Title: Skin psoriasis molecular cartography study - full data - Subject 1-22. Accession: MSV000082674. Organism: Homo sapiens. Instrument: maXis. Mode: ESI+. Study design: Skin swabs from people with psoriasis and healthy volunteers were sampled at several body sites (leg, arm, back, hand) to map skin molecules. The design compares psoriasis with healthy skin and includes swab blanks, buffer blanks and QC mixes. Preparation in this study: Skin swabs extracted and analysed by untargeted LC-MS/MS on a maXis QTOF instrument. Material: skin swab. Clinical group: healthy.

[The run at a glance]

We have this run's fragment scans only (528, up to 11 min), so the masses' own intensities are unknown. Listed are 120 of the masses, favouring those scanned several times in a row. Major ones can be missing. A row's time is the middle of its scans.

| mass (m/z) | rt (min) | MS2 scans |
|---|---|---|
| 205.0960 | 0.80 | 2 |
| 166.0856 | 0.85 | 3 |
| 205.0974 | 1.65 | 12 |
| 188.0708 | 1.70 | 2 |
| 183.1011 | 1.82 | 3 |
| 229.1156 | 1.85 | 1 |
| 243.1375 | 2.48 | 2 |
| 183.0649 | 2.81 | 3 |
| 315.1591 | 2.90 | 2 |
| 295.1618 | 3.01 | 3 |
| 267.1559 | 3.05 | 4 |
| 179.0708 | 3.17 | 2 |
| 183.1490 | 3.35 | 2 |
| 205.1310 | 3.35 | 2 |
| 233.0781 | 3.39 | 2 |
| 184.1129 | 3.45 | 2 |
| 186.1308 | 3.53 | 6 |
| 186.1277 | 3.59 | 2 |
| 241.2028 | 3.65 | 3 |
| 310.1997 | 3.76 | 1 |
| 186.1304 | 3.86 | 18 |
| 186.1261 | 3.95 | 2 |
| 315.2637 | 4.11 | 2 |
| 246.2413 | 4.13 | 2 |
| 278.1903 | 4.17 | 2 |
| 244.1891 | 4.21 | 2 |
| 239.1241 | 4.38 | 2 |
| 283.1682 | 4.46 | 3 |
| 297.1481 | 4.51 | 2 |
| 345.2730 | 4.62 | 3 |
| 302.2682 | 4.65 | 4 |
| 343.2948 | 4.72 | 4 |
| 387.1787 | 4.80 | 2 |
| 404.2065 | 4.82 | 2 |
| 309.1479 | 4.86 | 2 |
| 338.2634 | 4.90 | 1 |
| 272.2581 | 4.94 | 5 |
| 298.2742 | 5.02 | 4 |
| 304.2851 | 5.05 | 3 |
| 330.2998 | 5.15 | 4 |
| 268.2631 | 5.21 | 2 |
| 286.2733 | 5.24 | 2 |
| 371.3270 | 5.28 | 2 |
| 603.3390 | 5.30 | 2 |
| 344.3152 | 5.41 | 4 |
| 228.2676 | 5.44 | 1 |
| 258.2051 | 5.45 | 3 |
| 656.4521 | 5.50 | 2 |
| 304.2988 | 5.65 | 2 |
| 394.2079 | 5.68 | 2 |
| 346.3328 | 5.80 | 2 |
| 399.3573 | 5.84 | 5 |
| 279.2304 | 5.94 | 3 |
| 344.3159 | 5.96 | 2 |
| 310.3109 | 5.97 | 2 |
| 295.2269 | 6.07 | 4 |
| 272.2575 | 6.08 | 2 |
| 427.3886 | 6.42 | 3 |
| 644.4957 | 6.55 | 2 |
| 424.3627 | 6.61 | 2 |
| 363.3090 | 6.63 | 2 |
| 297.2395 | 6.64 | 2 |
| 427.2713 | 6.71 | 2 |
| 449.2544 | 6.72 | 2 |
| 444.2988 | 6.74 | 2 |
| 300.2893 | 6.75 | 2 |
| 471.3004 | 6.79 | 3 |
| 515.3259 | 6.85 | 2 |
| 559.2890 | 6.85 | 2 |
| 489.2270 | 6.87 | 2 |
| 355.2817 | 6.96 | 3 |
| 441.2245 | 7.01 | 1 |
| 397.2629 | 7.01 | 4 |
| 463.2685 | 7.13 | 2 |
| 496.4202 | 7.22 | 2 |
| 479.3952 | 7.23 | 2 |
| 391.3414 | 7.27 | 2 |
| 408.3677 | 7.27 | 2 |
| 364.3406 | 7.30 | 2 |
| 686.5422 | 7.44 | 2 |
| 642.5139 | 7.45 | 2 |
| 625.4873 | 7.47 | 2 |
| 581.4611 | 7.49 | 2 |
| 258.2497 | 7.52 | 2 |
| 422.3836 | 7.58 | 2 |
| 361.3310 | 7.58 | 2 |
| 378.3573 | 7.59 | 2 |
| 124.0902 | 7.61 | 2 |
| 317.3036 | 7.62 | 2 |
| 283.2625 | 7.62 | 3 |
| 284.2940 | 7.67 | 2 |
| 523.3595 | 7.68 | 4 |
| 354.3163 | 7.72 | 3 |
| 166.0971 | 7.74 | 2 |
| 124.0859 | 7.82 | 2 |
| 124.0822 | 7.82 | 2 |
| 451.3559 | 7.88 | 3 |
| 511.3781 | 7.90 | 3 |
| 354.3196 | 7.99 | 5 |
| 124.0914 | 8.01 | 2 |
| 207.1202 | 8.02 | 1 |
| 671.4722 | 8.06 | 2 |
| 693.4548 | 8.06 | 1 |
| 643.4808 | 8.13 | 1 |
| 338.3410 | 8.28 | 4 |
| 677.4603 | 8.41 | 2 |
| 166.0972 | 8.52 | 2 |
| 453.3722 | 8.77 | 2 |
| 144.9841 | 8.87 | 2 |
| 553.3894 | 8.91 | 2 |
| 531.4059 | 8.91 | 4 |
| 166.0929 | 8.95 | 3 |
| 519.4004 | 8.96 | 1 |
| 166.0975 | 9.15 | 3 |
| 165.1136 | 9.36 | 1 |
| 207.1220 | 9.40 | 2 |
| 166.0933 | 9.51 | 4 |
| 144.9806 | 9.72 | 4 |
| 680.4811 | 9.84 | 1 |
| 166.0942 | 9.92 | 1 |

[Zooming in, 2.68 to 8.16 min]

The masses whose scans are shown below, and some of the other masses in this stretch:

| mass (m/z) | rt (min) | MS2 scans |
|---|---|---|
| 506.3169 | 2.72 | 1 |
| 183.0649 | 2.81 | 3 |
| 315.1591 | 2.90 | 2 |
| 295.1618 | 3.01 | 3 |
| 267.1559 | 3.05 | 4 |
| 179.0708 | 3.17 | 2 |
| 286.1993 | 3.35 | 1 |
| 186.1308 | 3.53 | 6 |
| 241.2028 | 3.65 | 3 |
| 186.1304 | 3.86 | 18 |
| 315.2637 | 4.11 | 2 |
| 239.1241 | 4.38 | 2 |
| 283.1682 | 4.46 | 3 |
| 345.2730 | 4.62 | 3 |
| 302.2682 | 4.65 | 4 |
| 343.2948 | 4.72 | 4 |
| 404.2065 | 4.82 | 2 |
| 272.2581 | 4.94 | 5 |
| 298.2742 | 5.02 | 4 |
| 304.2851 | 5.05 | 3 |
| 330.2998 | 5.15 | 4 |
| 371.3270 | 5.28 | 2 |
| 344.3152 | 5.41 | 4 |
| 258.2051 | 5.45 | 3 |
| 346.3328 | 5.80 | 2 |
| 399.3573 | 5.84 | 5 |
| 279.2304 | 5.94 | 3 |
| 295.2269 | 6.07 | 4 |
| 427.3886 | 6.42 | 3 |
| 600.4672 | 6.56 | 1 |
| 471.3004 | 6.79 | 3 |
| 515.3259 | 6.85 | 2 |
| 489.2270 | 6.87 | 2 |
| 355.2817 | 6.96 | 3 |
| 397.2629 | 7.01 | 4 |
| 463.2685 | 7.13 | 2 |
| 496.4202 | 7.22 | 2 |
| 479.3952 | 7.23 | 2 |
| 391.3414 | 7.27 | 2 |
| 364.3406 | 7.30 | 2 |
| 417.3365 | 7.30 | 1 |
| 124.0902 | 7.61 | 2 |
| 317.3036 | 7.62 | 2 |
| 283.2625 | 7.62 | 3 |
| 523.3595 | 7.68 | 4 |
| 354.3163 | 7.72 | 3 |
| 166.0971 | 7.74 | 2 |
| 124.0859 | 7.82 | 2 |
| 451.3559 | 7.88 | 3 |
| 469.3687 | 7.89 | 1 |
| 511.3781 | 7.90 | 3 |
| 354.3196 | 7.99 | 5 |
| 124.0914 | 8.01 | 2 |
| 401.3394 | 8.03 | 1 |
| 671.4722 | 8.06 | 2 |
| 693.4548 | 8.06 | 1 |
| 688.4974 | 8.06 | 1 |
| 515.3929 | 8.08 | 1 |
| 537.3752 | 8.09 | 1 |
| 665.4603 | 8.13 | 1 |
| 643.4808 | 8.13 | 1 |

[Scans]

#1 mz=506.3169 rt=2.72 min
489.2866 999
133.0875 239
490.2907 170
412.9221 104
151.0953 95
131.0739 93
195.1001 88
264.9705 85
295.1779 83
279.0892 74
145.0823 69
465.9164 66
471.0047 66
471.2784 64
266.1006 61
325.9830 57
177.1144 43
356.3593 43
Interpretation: Composition C21H48NO12+; not identified further. Estimated probability 0.98. Class: Glycerolipids.
Peak formulas, by exact mass:
  m/z 489.2866 C21H45O12+ loss of NH3
  m/z 471.2784 C21H43O11+ loss of H2O + NH3
  m/z 266.1006 C13H16NO5+
  m/z 195.1001 C11H15O3+
  m/z 151.0953 C6H15O4+

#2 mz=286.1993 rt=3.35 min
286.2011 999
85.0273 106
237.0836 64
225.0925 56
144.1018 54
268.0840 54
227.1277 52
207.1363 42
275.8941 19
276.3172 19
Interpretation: Lipid: CAR 8:1 (C15H27NO4, [M+H]+).
Peak formulas, by exact mass:
  m/z 286.2011 precursor
  m/z 227.1277 C12H19O4+ loss of C3H9N
  m/z 207.1363 C13H19O2+
  m/z 144.1018 C7H14NO2+ loss of C8H14O2
  m/z 85.0273 C4H5O2+

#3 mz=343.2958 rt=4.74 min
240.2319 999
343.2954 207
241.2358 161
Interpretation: Composition C19H39N2O3+; not identified further. Estimated probability 1.00.
Peak formulas, by exact mass:
  m/z 343.2954 precursor
  m/z 240.2319 C15H30NO+ loss of C4H9NO2

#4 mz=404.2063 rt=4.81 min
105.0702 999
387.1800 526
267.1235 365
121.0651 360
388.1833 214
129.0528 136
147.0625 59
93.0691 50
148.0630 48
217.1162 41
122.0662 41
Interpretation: Likely formula C22H26O6 ([M+NH4]+, ion C22H30NO6+). Estimated probability 0.96.
Peak formulas, by exact mass:
  m/z 387.1800 C22H27O6+ loss of NH3
  m/z 267.1235 C14H19O5+ loss of C8H11NO
  m/z 121.0651 C8H9O+
  m/z 105.0702 C8H9+
  m/z 93.0691 C7H9+
Possible structures for C22H26O6 [M+NH4]+ (probability):
  Cc1ccc(C2OC3COC(c4ccc(C)cc4)OC3C(C(O)CO)O2)cc1: 0.47
  Cc1cccc(C2OC3COC(c4cccc(C)c4)OC3C(C(O)CO)O2)c1: 0.06
  Cc1ccccc1C1OC2COC(c3ccccc3C)OC2C(C(O)CO)O1: 0.05
  Cc1ccc(C2OCC(C3OC(c4ccc(C)cc4)OC3C(O)CO)O2)cc1: 0.04
  none of these: 0.38

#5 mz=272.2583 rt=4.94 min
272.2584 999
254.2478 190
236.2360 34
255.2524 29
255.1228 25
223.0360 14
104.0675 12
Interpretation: Likely formula C16H33NO2 ([M+H]+, ion C16H34NO2+). Estimated probability 0.97.
Peak formulas, by exact mass:
  m/z 272.2584 precursor
  m/z 254.2478 C16H32NO+ loss of H2O
  m/z 236.2360 C16H30N+ loss of 2 H2O

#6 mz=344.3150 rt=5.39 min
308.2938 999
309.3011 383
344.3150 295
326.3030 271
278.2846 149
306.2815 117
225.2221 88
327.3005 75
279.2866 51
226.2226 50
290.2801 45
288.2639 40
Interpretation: Likely formula C20H41NO3 ([M+H]+, ion C20H42NO3+). Estimated probability 0.95.
Peak formulas, by exact mass:
  m/z 344.3150 precursor
  m/z 326.3030 C20H40NO2+ loss of H2O
  m/z 308.2938 C20H38NO+ loss of 2 H2O
  m/z 278.2846 C19H36N+
  m/z 225.2221 C15H29O+ loss of C5H13NO2

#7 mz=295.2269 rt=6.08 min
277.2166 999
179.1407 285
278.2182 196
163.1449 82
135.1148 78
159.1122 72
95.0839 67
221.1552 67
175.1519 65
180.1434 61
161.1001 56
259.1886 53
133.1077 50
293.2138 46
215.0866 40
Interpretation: Likely formula C18H30O3 ([M+H]+, ion C18H31O3+). Estimated probability 0.99.
Peak formulas, by exact mass:
  m/z 277.2166 C18H29O2+ loss of H2O

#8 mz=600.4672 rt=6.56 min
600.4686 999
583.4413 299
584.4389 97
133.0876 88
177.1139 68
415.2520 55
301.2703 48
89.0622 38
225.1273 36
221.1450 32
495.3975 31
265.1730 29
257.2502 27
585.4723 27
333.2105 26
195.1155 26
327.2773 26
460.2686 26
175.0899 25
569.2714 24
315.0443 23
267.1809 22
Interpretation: Composition C30H66NO10+; not identified further. Estimated probability 0.97.
Peak formulas, by exact mass:
  m/z 600.4686 precursor
  m/z 584.4389 C29H62NO10+ loss of CH4
  m/z 583.4413 C30H63O10+ loss of NH3
  m/z 415.2520 C18H39O10+ loss of C12H27N
  m/z 267.1809 C12H27O6+
  m/z 225.1273 C16H17O+
  m/z 195.1155 C15H15+
  m/z 177.1139 C11H15NO+•

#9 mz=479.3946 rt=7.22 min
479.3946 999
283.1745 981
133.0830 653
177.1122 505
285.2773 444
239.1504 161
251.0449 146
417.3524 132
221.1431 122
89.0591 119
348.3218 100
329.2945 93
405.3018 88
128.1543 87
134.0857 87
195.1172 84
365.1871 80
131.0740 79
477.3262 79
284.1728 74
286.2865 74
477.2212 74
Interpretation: Likely formula C26H54O7 ([M+H]+, ion C26H55O7+). Estimated probability 0.93. Class: Organooxygen compounds.
Peak formulas, by exact mass:
  m/z 479.3946 precursor
  m/z 285.2773 C18H37O2+ loss of C8H18O5
  m/z 283.1745 C12H27O7+ loss of C14H28
  m/z 239.1504 C10H23O6+
Possible structures for C26H54O7 [M+H]+ (probability):
  3,6,9,12,15,18-Hexaoxadotriacontan-1-ol, CCCCCCCCCCCCCCOCCOCCOCCOCCOCCOCCO: 0.38
  CC(C)(C)OCCCCCCCCCCCCOCCOCCOCCOCCOCCO: 0.04
  CCCCCCCCCCCCCCC(O)COCCOCCOCCOCCOCCO: 0.04
  CCCCCCCCCCOCCOCCOCCOCCOCCOCCCCCCO: 0.03
  none of these: 0.51

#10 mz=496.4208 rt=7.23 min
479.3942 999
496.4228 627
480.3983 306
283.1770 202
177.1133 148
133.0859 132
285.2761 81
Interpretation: Elutes with scan 9, and together they fit one molecule, C26H54O7, as [M+H]+ there and [M+NH4]+ here. Tentatively 3,6,9,12,15,18-Hexaoxadotriacontan-1-ol, CCCCCCCCCCCCCCOCCOCCOCCOCCOCCOCCO or a related isomer (C26H54O7, [M+NH4]+). Estimated probability 0.66.
Peak formulas, by exact mass:
  m/z 496.4228 precursor
  m/z 479.3942 C26H55O7+ loss of NH3
  m/z 283.1770 C12H27O7+

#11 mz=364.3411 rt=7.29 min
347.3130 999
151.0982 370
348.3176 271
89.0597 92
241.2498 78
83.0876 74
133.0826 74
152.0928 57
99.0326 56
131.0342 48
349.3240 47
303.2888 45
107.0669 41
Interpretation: Likely formula C20H42O4 ([M+NH4]+, ion C20H46NO4+). Estimated probability 0.96.
Peak formulas, by exact mass:
  m/z 347.3130 C20H43O4+ loss of NH3
  m/z 303.2888 C18H39O3+ loss of C2H7NO
  m/z 152.0928 C5H14NO4+
Possible structures for C20H42O4 [M+NH4]+ (probability):
  2-[2-(2-tetradecoxyethoxy)ethoxy]ethanol, CCCCCCCCCCCCCCOCCOCCOCCO: 0.47
  none of these: 0.53

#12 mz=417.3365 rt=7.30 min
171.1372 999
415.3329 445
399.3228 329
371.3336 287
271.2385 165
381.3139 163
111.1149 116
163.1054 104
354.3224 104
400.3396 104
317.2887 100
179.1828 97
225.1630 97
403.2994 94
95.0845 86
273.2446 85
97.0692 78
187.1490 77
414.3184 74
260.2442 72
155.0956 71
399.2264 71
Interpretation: Composition C27H45O3+; not identified further. Estimated probability 1.00.
Peak formulas, by exact mass:
  m/z 399.3228 C27H43O2+ loss of H2O
  m/z 381.3139 C27H41O+ loss of 2 H2O
  m/z 225.1630 C17H21+
  m/z 187.1490 C14H19+
  m/z 171.1372 C10H19O2+
  m/z 95.0845 C7H11+

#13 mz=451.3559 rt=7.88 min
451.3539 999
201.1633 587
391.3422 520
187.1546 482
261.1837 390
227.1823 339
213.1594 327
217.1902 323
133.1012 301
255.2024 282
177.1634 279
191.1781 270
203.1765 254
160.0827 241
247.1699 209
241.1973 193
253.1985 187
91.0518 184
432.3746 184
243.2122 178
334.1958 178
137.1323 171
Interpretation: Composition C31H47O2+; not identified further. This scan alone may not settle the call. Much of the strong signal is not assigned to this ion.

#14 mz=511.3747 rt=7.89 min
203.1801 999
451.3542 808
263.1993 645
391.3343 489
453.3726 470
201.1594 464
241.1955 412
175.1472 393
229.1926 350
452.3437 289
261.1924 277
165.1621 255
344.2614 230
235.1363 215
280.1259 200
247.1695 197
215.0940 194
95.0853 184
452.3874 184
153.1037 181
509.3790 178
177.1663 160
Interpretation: Composition C33H51O4+; not identified further. This scan alone may not settle the call.

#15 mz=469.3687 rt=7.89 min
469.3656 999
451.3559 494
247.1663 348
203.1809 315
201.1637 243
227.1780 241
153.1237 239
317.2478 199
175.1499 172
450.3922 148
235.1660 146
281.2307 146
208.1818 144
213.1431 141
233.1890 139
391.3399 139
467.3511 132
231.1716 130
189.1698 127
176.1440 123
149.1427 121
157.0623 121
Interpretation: Tentative composition C31H49O3+.

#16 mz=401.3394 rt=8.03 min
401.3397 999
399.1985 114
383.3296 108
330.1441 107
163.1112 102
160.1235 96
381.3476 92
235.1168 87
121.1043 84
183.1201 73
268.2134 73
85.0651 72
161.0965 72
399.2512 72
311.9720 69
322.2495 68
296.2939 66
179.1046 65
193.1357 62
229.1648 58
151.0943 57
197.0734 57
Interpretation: Composition C27H45O2+; not identified further. This scan alone may not settle the call.

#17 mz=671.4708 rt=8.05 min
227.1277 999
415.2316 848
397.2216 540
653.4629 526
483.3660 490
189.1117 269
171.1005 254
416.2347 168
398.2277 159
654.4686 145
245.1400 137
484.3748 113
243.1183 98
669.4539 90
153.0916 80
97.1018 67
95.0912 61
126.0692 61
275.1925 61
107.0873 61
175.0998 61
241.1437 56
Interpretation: Tentative composition C37H67O10+.
Peak formulas, by exact mass:
  m/z 653.4629 C37H65O9+ loss of H2O
  m/z 483.3660 C28H51O6+ loss of C9H16O4
  m/z 415.2316 C21H35O8+
  m/z 397.2216 C21H33O7+
  m/z 245.1400 C12H21O5+
  m/z 243.1183 C19H15+
  m/z 241.1437 C13H21O4+
  m/z 227.1277 C12H19O4+
  m/z 189.1117 C9H17O4+
  m/z 171.1005 C9H15O3+
  m/z 153.0916 C9H13O2+
  m/z 97.1018 C7H13+

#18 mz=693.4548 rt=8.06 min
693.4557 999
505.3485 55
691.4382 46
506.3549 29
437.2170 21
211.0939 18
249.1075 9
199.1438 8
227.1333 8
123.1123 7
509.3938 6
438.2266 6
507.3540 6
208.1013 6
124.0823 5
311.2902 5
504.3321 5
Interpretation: Tentative composition C37H66NaO10+.
Peak formulas, by exact mass:
  m/z 693.4557 precursor
  m/z 509.3938 C32H54NaO3+ loss of C5H12O7
  m/z 437.2170 C21H34NaO8+
  m/z 211.0939 C9H16NaO4+

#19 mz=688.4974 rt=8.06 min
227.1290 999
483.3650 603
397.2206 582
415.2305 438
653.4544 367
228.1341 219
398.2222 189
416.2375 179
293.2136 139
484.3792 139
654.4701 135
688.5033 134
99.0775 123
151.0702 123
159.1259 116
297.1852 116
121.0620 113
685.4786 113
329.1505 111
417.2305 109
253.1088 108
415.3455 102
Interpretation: Tentative composition C37H70NO10+.
Peak formulas, by exact mass:
  m/z 688.5033 precursor
  m/z 654.4701 C37H66O9+•
  m/z 483.3650 C28H51O6+
  m/z 416.2375 C21H36O8+•
  m/z 415.2305 C21H35O8+
  m/z 297.1852 C20H25O2+
  m/z 293.2136 C21H27N+•
  m/z 227.1290 C12H19O4+

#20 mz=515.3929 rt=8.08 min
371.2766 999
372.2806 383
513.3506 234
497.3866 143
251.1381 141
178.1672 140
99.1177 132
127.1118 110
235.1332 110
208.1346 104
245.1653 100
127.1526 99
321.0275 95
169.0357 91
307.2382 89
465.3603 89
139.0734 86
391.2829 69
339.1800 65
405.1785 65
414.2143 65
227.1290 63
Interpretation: Tentative composition C29H55O7+. Estimated probability 0.60.
Peak formulas, by exact mass:
  m/z 497.3866 C29H53O6+ loss of H2O
  m/z 465.3603 C28H49O5+
  m/z 371.2766 C21H39O5+ loss of C8H16O2
  m/z 235.1332 C14H19O3+
  m/z 227.1290 C12H19O4+
  m/z 127.1118 C8H15O+
  m/z 99.1177 C7H15+

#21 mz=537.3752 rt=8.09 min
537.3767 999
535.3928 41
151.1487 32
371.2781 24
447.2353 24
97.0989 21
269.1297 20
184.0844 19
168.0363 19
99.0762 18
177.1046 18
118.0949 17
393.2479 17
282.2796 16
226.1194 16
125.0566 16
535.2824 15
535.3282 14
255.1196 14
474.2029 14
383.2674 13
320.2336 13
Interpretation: Tentative composition C29H54NaO7+. Another ion of the same compound would help confirm this.

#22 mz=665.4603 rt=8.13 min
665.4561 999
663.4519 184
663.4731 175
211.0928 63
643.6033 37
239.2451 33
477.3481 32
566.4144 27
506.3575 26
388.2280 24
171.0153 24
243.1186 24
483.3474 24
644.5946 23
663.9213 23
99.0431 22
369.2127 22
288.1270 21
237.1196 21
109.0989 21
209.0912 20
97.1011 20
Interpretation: Tentative composition C36H66NaO9+. Another ion of the same compound would help confirm this.

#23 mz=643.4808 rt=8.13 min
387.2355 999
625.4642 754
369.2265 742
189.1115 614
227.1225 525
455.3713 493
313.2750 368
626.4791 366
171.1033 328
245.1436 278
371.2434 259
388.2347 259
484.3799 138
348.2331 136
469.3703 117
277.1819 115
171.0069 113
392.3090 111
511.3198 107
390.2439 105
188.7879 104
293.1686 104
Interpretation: Tentative composition C36H67O9+.
Peak formulas, by exact mass:
  m/z 626.4791 C36H66O8+•
  m/z 625.4642 C36H65O8+ loss of H2O
  m/z 455.3713 C27H51O5+ loss of C9H16O4
  m/z 387.2355 C20H35O7+
  m/z 371.2434 C20H35O6+
  m/z 369.2265 C20H33O6+
  m/z 313.2750 C19H37O3+
  m/z 189.1115 C9H17O4+

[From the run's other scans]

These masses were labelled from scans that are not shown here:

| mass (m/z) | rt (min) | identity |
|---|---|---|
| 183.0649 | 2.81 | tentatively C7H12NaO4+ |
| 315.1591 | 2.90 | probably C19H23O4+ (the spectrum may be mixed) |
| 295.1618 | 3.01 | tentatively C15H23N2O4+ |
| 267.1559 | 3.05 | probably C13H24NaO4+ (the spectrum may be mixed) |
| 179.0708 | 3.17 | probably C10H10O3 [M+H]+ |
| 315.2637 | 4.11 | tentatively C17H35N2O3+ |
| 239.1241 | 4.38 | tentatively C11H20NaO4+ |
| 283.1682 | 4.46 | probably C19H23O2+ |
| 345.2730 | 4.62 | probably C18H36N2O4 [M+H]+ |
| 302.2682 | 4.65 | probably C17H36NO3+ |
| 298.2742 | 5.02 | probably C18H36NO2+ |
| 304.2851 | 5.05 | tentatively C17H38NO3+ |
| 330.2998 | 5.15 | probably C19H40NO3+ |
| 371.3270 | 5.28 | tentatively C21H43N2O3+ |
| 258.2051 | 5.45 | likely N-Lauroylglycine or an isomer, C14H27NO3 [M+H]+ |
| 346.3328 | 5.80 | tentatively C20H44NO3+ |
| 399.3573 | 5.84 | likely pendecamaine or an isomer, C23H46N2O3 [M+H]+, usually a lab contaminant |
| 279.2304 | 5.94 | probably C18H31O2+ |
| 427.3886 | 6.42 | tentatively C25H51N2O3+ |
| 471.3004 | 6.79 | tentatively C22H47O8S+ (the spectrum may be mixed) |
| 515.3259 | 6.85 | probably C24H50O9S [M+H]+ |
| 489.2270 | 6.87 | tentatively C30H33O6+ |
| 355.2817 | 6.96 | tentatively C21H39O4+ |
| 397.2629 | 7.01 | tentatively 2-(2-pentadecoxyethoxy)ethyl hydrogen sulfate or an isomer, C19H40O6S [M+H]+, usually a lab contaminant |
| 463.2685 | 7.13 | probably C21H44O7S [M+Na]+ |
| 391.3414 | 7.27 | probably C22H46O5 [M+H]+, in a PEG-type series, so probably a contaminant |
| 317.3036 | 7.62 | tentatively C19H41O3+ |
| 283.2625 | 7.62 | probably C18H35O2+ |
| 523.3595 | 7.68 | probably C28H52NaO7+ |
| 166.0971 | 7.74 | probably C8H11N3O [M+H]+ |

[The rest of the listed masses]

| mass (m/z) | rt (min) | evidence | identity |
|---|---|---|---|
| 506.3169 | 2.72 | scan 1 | C21H48NO12+ |
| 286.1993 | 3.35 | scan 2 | CAR 8:1, C15H27NO4 [M+H]+ |
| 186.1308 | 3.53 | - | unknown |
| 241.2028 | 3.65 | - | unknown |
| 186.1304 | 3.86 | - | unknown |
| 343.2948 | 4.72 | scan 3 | C19H39N2O3+ |
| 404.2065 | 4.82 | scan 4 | probably C22H26O6 [M+NH4]+ |
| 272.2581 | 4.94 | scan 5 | probably C16H33NO2 [M+H]+ |
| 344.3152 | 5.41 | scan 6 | probably C20H41NO3 [M+H]+ |
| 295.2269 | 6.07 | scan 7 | probably C18H30O3 [M+H]+ |
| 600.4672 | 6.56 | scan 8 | C30H66NO10+ |
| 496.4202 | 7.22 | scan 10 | tentatively 3,6,9,12,15,18-Hexaoxadotriacontan-1-ol or an isomer, C26H54O7 [M+NH4]+, usually a lab contaminant |
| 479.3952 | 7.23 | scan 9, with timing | probably [M+H]+ of the molecule that gives 496.4202 (tentatively 3,6,9,12,15,18-Hexaoxadotriacontan-1-ol or an isomer), usually a lab contaminant |
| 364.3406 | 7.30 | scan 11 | probably C20H42O4 [M+NH4]+, in a PEG-type series, so probably a contaminant |
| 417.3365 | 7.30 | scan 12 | C27H45O3+ |
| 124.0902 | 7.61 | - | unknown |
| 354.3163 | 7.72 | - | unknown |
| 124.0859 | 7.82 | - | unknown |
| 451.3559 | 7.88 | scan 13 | probably C31H47O2+ (the spectrum may be mixed) |
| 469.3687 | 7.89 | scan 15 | tentatively C31H49O3+ |
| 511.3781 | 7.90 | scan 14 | probably C33H51O4+ |
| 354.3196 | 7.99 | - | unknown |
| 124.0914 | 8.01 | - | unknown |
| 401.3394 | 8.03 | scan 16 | probably C27H45O2+ |
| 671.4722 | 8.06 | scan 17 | tentatively C37H67O10+ |
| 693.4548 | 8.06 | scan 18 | tentatively C37H66NaO10+ |
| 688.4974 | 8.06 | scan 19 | tentatively C37H70NO10+ |
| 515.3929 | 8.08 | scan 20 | tentatively C29H55O7+ |
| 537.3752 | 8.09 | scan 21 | tentatively C29H54NaO7+ |
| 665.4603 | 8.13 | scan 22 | tentatively C36H66NaO9+ |
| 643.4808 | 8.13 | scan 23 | tentatively C36H67O9+ |

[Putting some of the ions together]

- At 7.22 min, 2 masses probably come from one molecule, tentatively 3,6,9,12,15,18-Hexaoxadotriacontan-1-ol or an isomer (C26H54O7), usually a lab contaminant: 496.4202 [M+NH4]+ and 479.3952 [M+H]+.